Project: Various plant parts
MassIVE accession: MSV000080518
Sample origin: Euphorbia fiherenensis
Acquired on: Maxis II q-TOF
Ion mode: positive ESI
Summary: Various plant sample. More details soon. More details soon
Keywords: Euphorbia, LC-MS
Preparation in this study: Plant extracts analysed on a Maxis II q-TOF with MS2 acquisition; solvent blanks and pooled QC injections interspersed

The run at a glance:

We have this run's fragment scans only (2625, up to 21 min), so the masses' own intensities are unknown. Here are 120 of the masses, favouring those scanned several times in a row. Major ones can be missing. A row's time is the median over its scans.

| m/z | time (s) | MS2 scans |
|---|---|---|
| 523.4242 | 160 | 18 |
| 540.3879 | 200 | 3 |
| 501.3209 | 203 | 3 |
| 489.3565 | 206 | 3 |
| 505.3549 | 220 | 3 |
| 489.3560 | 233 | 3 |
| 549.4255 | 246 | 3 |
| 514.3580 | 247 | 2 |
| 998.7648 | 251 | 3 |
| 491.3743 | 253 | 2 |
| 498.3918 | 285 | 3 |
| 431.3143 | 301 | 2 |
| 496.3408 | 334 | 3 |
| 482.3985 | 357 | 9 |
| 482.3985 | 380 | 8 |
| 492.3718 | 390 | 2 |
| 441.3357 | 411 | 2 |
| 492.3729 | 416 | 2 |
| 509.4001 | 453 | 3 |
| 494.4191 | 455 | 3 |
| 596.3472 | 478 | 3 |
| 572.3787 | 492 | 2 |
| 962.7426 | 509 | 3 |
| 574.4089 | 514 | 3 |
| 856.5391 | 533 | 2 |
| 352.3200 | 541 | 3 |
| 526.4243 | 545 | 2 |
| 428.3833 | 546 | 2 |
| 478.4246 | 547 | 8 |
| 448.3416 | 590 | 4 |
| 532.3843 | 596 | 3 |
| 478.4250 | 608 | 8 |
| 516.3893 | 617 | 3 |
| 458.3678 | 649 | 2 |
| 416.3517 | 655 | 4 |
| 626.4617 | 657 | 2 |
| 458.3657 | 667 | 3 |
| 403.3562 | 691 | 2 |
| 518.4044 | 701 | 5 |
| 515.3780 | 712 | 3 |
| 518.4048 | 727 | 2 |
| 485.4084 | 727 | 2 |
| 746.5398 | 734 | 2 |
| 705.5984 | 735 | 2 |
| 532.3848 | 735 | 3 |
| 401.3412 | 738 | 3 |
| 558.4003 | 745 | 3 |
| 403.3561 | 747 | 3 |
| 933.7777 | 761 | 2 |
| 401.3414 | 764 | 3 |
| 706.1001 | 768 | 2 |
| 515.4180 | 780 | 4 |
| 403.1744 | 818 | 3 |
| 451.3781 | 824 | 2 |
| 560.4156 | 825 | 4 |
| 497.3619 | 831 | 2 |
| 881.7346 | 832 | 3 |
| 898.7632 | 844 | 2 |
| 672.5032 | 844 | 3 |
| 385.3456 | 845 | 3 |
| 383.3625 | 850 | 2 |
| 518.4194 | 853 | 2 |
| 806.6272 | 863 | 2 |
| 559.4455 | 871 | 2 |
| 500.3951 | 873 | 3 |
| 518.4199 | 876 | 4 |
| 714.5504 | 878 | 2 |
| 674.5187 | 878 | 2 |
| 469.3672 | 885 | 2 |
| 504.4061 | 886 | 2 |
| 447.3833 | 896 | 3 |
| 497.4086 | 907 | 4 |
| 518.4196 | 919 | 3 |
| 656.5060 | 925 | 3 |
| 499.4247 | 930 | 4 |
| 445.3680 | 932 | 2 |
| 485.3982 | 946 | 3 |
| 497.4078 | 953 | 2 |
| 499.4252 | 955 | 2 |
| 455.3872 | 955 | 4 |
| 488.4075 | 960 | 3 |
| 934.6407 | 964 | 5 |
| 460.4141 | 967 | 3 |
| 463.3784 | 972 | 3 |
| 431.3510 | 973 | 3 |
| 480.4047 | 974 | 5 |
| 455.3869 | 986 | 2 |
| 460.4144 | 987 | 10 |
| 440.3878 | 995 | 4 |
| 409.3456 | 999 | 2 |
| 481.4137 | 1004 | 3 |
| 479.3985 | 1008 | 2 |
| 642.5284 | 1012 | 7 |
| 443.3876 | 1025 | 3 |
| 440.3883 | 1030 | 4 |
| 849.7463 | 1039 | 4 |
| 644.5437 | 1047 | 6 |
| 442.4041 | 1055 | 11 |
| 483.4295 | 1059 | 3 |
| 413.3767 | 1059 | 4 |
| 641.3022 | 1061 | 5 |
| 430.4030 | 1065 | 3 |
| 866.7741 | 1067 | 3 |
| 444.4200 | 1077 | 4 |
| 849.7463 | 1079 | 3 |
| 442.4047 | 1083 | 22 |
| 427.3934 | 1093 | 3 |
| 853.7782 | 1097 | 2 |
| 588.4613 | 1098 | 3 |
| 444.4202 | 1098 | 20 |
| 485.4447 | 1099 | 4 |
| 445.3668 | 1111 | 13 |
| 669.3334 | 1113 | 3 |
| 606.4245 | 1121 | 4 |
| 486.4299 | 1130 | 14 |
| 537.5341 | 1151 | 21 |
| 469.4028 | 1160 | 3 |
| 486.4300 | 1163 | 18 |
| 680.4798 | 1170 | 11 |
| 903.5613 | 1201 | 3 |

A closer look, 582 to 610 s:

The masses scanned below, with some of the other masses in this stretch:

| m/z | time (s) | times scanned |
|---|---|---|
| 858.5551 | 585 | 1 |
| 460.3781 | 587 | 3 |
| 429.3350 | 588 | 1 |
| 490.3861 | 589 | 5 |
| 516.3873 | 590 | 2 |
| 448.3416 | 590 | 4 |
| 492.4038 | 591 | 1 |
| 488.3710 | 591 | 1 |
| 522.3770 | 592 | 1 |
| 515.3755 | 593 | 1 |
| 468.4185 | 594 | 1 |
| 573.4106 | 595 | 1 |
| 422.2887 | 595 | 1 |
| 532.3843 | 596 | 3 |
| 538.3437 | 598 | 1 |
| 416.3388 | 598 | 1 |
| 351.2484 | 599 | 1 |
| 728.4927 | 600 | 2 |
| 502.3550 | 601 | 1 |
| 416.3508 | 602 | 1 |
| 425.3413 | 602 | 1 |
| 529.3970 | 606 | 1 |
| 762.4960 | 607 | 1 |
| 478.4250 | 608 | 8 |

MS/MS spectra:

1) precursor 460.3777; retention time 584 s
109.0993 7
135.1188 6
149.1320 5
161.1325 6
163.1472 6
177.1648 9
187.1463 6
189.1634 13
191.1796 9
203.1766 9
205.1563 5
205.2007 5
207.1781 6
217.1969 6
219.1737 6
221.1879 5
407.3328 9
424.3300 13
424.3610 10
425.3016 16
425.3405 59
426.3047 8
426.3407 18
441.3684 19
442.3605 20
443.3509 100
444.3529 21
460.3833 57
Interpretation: Likely formula C29H46O3 ([M+NH4]+, ion C29H50NO3+). Estimated probability 0.81.
Peak assignments:
- m/z 443.3509 C29H47O3+ (loss of NH3)
- m/z 426.3407 C28H44NO2+
- m/z 425.3405 C29H45O2+ (loss of H2O + NH3)
- m/z 424.3610 C29H46NO+ (loss of 2 H2O)
- m/z 407.3328 C29H43O+ (loss of 2 H2O + NH3)
- m/z 221.1879 C15H25O+
- m/z 219.1737 C15H23O+
- m/z 217.1969 C16H25+
- m/z 205.1563 C14H21O+
- m/z 187.1463 C14H19+
- m/z 109.0993 C8H13+

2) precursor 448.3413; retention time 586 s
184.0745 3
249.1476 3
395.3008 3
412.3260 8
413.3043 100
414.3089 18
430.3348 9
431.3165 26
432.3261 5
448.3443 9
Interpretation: Likely formula C27H42O4 ([M+NH4]+, ion C27H46NO4+). Estimated probability 0.93.
Peak assignments:
- m/z 448.3443 C27H46NO4+ precursor
- m/z 431.3165 C27H43O4+ (loss of NH3)
- m/z 430.3348 C27H44NO3+ (loss of H2O)
- m/z 413.3043 C27H41O3+ (loss of H2O + NH3)

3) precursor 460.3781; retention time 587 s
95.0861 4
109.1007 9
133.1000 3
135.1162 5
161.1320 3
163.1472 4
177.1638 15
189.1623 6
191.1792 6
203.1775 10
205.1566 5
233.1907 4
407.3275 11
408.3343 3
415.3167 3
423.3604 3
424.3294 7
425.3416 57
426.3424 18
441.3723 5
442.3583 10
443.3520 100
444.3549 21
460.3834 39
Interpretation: Composition C29H50NO3+; not identified further. Estimated probability 1.00.
Peak assignments:
- m/z 443.3520 C29H47O3+ (loss of NH3)
- m/z 425.3416 C29H45O2+ (loss of H2O + NH3)
- m/z 407.3275 C29H43O+ (loss of 2 H2O + NH3)
- m/z 233.1907 C16H25O+
- m/z 205.1566 C14H21O+
- m/z 109.1007 C8H13+

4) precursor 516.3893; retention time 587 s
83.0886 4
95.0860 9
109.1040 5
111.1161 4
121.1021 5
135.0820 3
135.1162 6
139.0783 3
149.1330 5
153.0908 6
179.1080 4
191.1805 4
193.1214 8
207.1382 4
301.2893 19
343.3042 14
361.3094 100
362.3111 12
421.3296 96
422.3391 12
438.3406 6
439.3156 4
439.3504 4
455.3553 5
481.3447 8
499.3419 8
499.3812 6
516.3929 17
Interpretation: By mass alone: 95.0860 C7H11+. Formula: undetermined. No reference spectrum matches.

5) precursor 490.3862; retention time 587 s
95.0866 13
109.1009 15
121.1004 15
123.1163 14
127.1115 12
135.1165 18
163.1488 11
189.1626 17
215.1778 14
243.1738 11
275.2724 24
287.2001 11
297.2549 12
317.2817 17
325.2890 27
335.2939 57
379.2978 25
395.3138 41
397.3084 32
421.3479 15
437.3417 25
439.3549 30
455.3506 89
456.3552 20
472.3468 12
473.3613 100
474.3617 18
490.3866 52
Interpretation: Tentative composition C30H52NO4+. Estimated probability 0.59.
Peak assignments:
- m/z 490.3866 C30H52NO4+ precursor
- m/z 473.3613 C30H49O4+ (loss of NH3)
- m/z 455.3506 C30H47O3+ (loss of H2O + NH3)
- m/z 437.3417 C30H45O2+ (loss of 2 H2O + NH3)
- m/z 397.3084 C27H41O2+
- m/z 395.3138 C24H43O4+ (loss of C6H9N)
- m/z 379.2978 C27H39O+
- m/z 335.2939 C22H39O2+
- m/z 325.2890 C24H37+
- m/z 317.2817 C22H37O+
- m/z 297.2549 C22H33+
- m/z 287.2001 C19H27O2+
- m/z 275.2724 C20H35+
- m/z 243.1738 C17H23O+
- m/z 215.1778 C16H23+
- m/z 127.1115 C8H15O+
- m/z 109.1009 C8H13+
- m/z 95.0866 C7H11+

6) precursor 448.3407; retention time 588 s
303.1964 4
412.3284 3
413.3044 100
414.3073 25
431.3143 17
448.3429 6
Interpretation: Likely formula C27H42O4 ([M+NH4]+, ion C27H46NO4+). Estimated probability 0.95.
Peak assignments:
- m/z 448.3429 C27H46NO4+ precursor
- m/z 431.3143 C27H43O4+ (loss of NH3)
- m/z 413.3044 C27H41O3+ (loss of H2O + NH3)

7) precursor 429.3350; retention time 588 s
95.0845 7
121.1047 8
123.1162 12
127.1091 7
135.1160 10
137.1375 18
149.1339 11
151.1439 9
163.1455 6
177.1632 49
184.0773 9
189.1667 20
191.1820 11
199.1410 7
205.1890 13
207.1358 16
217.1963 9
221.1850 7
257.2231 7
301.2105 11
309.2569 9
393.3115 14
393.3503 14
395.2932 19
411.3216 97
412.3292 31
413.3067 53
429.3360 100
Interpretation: Composition C28H45O3+; not identified further. Estimated probability 0.90.
Peak assignments:
- m/z 429.3360 C28H45O3+ precursor
- m/z 413.3067 C27H41O3+ (loss of CH4)
- m/z 411.3216 C28H43O2+ (loss of H2O)
- m/z 395.2932 C27H39O2+
- m/z 393.3115 C28H41O+ (loss of 2 H2O)
- m/z 309.2569 C23H33+
- m/z 257.2231 C19H29+
- m/z 217.1963 C16H25+
- m/z 207.1358 C13H19O2+
- m/z 95.0845 C7H11+

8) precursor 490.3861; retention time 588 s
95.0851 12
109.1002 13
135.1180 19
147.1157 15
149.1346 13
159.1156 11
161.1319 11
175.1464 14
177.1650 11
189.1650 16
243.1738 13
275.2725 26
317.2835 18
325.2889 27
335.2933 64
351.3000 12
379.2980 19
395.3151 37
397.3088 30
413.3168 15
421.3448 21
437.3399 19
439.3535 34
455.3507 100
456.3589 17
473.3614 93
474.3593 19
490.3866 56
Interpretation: Tentative composition C30H52NO4+. Estimated probability 0.56.
Peak assignments:
- m/z 490.3866 C30H52NO4+ precursor
- m/z 474.3593 C29H48NO4+ (loss of CH4)
- m/z 473.3614 C30H49O4+ (loss of NH3)
- m/z 455.3507 C30H47O3+ (loss of H2O + NH3)
- m/z 437.3399 C30H45O2+ (loss of 2 H2O + NH3)
- m/z 397.3088 C27H41O2+
- m/z 395.3151 C24H43O4+ (loss of C6H9N)
- m/z 379.2980 C27H39O+
- m/z 335.2933 C22H39O2+
- m/z 325.2889 C24H37+
- m/z 317.2835 C22H37O+
- m/z 275.2725 C20H35+
- m/z 243.1738 C17H23O+
- m/z 175.1464 C13H19+
- m/z 159.1156 C12H15+
- m/z 147.1157 C11H15+
- m/z 109.1002 C8H13+
- m/z 95.0851 C7H11+

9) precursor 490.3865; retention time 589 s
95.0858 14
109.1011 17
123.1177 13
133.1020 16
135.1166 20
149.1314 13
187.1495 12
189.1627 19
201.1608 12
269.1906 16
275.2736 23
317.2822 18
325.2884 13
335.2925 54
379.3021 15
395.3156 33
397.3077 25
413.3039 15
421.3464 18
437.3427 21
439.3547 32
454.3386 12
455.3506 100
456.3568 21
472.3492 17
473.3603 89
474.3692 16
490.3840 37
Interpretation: Tentative composition C30H52NO4+. Estimated probability 0.58.
Peak assignments:
- m/z 490.3840 C30H52NO4+ precursor
- m/z 473.3603 C30H49O4+ (loss of NH3)
- m/z 455.3506 C30H47O3+ (loss of H2O + NH3)
- m/z 437.3427 C30H45O2+ (loss of 2 H2O + NH3)
- m/z 413.3039 C27H41O3+
- m/z 397.3077 C27H41O2+
- m/z 395.3156 C24H43O4+ (loss of C6H9N)
- m/z 379.3021 C27H39O+
- m/z 335.2925 C22H39O2+
- m/z 325.2884 C24H37+
- m/z 317.2822 C22H37O+
- m/z 275.2736 C20H35+
- m/z 269.1906 C19H25O+
- m/z 187.1495 C14H19+
- m/z 133.1020 C10H13+
- m/z 109.1011 C8H13+
- m/z 95.0858 C7H11+

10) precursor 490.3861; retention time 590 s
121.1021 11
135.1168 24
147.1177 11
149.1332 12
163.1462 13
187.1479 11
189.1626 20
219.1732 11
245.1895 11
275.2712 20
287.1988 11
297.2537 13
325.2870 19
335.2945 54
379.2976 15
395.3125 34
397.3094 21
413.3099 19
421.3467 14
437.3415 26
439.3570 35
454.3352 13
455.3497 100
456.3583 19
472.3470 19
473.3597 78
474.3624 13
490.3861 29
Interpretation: Tentative composition C30H52NO4+. Estimated probability 0.57.
Peak assignments:
- m/z 490.3861 C30H52NO4+ precursor
- m/z 473.3597 C30H49O4+ (loss of NH3)
- m/z 455.3497 C30H47O3+ (loss of H2O + NH3)
- m/z 437.3415 C30H45O2+ (loss of 2 H2O + NH3)
- m/z 397.3094 C27H41O2+
- m/z 395.3125 C24H43O4+ (loss of C6H9N)
- m/z 379.2976 C27H39O+
- m/z 335.2945 C22H39O2+
- m/z 325.2870 C24H37+
- m/z 297.2537 C22H33+
- m/z 287.1988 C19H27O2+
- m/z 275.2712 C20H35+
- m/z 245.1895 C17H25O+
- m/z 219.1732 C15H23O+
- m/z 187.1479 C14H19+
- m/z 147.1177 C11H15+

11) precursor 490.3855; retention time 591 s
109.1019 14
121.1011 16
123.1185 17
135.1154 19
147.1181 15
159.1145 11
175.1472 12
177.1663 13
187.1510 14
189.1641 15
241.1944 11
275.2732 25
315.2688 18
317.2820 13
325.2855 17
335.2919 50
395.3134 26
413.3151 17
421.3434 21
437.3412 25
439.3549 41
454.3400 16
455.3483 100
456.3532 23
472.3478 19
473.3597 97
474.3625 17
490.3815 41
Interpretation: Tentative composition C30H52NO4+. Estimated probability 0.54.
Peak assignments:
- m/z 473.3597 C30H49O4+ (loss of NH3)
- m/z 455.3483 C30H47O3+ (loss of H2O + NH3)
- m/z 437.3412 C30H45O2+ (loss of 2 H2O + NH3)
- m/z 395.3134 C24H43O4+ (loss of C6H9N)
- m/z 335.2919 C22H39O2+
- m/z 325.2855 C24H37+
- m/z 317.2820 C22H37O+
- m/z 315.2688 C22H35O+
- m/z 275.2732 C20H35+
- m/z 241.1944 C18H25+
- m/z 175.1472 C13H19+
- m/z 147.1181 C11H15+
- m/z 109.1019 C8H13+

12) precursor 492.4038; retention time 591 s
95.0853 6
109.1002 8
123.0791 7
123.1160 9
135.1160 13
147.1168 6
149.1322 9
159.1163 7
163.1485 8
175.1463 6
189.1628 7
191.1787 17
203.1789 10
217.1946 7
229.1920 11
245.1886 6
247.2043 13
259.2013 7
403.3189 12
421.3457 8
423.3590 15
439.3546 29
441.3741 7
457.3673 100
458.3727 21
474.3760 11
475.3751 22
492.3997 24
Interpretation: Composition C30H54NO4+; not identified further. Estimated probability 0.99.
Peak assignments:
- m/z 492.3997 C30H54NO4+ precursor
- m/z 475.3751 C30H51O4+ (loss of NH3)
- m/z 457.3673 C30H49O3+ (loss of H2O + NH3)
- m/z 439.3546 C30H47O2+ (loss of 2 H2O + NH3)
- m/z 421.3457 C30H45O+
- m/z 403.3189 C26H43O3+ (loss of C4H11NO)
- m/z 247.2043 C17H27O+
- m/z 245.1886 C17H25O+
- m/z 229.1920 C17H25+
- m/z 217.1946 C16H25+
- m/z 175.1463 C13H19+
- m/z 159.1163 C12H15+
- m/z 147.1168 C11H15+
- m/z 123.0791 C8H11O+
- m/z 109.1002 C8H13+
- m/z 95.0853 C7H11+

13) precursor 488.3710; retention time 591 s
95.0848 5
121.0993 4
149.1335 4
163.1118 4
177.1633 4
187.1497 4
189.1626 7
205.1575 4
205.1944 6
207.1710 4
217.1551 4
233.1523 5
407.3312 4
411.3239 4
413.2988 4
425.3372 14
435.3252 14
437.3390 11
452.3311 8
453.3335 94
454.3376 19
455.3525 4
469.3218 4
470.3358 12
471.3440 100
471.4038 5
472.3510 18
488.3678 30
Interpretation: Likely formula C30H46O4 ([M+NH4]+, ion C30H50NO4+). Estimated probability 0.97.
Peak assignments:
- m/z 488.3678 C30H50NO4+ precursor
- m/z 471.3440 C30H47O4+ (loss of NH3)
- m/z 453.3335 C30H45O3+ (loss of H2O + NH3)
- m/z 435.3252 C30H43O2+ (loss of 2 H2O + NH3)
- m/z 425.3372 C29H45O2+ (loss of CH5NO2)
- m/z 407.3312 C29H43O+
- m/z 233.1523 C15H21O2+
- m/z 205.1944 C15H25+
- m/z 205.1575 C14H21O+
- m/z 163.1118 C11H15O+
- m/z 95.0848 C7H11+

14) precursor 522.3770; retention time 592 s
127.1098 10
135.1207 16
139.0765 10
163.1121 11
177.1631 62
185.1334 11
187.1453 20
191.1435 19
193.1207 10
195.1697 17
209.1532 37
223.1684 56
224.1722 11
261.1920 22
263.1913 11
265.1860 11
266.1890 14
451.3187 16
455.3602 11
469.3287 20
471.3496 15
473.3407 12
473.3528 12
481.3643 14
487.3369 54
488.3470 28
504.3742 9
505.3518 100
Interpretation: Likely formula C30H51NO6 ([M+H]+, ion C30H52NO6+). This scan alone may not settle the call. Estimated probability 0.76.
Peak assignments:
- m/z 505.3518 C30H49O6+ (loss of NH3)
- m/z 487.3369 C30H47O5+ (loss of H2O + NH3)
- m/z 469.3287 C30H45O4+ (loss of 2 H2O + NH3)
- m/z 451.3187 C30H43O3+
- m/z 266.1890 C19H24N+
- m/z 223.1684 C14H23O2+
- m/z 209.1532 C13H21O2+
- m/z 193.1207 C12H17O2+
- m/z 191.1435 C13H19O+
- m/z 185.1334 C14H17+
- m/z 163.1121 C11H15O+
- m/z 139.0765 C8H11O2+
- m/z 127.1098 C8H15O+

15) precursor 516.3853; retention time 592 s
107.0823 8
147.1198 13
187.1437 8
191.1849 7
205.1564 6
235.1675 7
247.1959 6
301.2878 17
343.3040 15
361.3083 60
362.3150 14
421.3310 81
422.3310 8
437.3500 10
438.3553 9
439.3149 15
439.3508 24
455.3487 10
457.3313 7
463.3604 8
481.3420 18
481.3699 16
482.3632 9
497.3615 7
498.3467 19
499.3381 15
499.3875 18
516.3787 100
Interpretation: Formula: undetermined. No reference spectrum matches.

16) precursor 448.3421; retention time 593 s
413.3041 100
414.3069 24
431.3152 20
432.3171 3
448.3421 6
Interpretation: Likely formula C27H42O4 ([M+NH4]+, ion C27H46NO4+). Estimated probability 0.95.
Peak assignments:
- m/z 448.3421 C27H46NO4+ precursor
- m/z 431.3152 C27H43O4+ (loss of NH3)
- m/z 413.3041 C27H41O3+ (loss of H2O + NH3)

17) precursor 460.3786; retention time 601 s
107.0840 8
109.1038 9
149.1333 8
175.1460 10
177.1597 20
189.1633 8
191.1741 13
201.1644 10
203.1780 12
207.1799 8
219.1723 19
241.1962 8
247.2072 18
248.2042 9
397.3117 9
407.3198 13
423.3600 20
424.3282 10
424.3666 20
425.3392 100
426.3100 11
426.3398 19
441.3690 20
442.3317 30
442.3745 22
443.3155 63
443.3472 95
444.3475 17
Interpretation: Tentative composition C29H50NO3+. Estimated probability 0.59.
Peak assignments:
- m/z 444.3475 C28H46NO3+ (loss of CH4)
- m/z 443.3472 C29H47O3+ (loss of NH3)
- m/z 425.3392 C29H45O2+ (loss of H2O + NH3)
- m/z 397.3117 C27H41O2+
- m/z 247.2072 C17H27O+
- m/z 241.1962 C18H25+
- m/z 219.1723 C15H23O+
- m/z 201.1644 C15H21+
- m/z 175.1460 C13H19+
- m/z 107.0840 C8H11+

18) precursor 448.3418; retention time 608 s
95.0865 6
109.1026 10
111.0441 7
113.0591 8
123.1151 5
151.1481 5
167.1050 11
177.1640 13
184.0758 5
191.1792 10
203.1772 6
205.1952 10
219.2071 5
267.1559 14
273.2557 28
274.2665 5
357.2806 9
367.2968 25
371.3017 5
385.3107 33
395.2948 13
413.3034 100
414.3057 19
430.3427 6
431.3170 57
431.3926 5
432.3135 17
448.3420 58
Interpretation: Composition C27H46NO4+; not identified further. Estimated probability 1.00.
Peak assignments:
- m/z 448.3420 C27H46NO4+ precursor
- m/z 432.3135 C26H42NO4+ (loss of CH4)
- m/z 431.3170 C27H43O4+ (loss of NH3)
- m/z 413.3034 C27H41O3+ (loss of H2O + NH3)
- m/z 395.2948 C27H39O2+ (loss of 2 H2O + NH3)
- m/z 385.3107 C26H41O2+ (loss of CH5NO2)
- m/z 367.2968 C26H39O+
- m/z 357.2806 C24H37O2+ (loss of C3H9NO2)
- m/z 273.2557 C20H33+
- m/z 267.1559 C15H23O4+
- m/z 205.1952 C15H25+
- m/z 184.0758 C12H10NO+
- m/z 167.1050 C10H15O2+
- m/z 151.1481 C11H19+
- m/z 113.0591 C6H9O2+
- m/z 111.0441 C6H7O2+
- m/z 109.1026 C8H13+
- m/z 95.0865 C7H11+

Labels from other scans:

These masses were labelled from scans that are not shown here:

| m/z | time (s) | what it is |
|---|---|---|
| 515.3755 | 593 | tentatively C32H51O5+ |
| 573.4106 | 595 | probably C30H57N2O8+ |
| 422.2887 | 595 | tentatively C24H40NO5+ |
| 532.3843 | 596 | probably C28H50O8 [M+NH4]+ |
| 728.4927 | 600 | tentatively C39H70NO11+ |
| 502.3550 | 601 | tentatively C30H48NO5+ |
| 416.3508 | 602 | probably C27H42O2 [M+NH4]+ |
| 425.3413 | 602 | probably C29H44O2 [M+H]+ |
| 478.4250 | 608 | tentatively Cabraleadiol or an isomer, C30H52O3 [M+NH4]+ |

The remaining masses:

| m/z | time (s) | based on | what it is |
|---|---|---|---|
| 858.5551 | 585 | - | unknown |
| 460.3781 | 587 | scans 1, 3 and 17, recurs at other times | probably C29H46O3 [M+NH4]+ (perhaps background, or a peak's tail) |
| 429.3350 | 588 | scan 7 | C28H45O3+ |
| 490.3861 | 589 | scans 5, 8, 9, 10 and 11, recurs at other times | tentatively C30H52NO4+ (perhaps background, or a peak's tail) |
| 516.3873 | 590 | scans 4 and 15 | unknown |
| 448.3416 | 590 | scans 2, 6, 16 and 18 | probably C27H42O4 [M+NH4]+ |
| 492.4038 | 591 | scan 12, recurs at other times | C30H54NO4+ (perhaps background, or a peak's tail) |
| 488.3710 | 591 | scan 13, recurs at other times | probably C30H46O4 [M+NH4]+ (perhaps background, or a peak's tail) |
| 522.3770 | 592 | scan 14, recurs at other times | probably C30H51NO6 [M+H]+ (perhaps background, or a peak's tail) |
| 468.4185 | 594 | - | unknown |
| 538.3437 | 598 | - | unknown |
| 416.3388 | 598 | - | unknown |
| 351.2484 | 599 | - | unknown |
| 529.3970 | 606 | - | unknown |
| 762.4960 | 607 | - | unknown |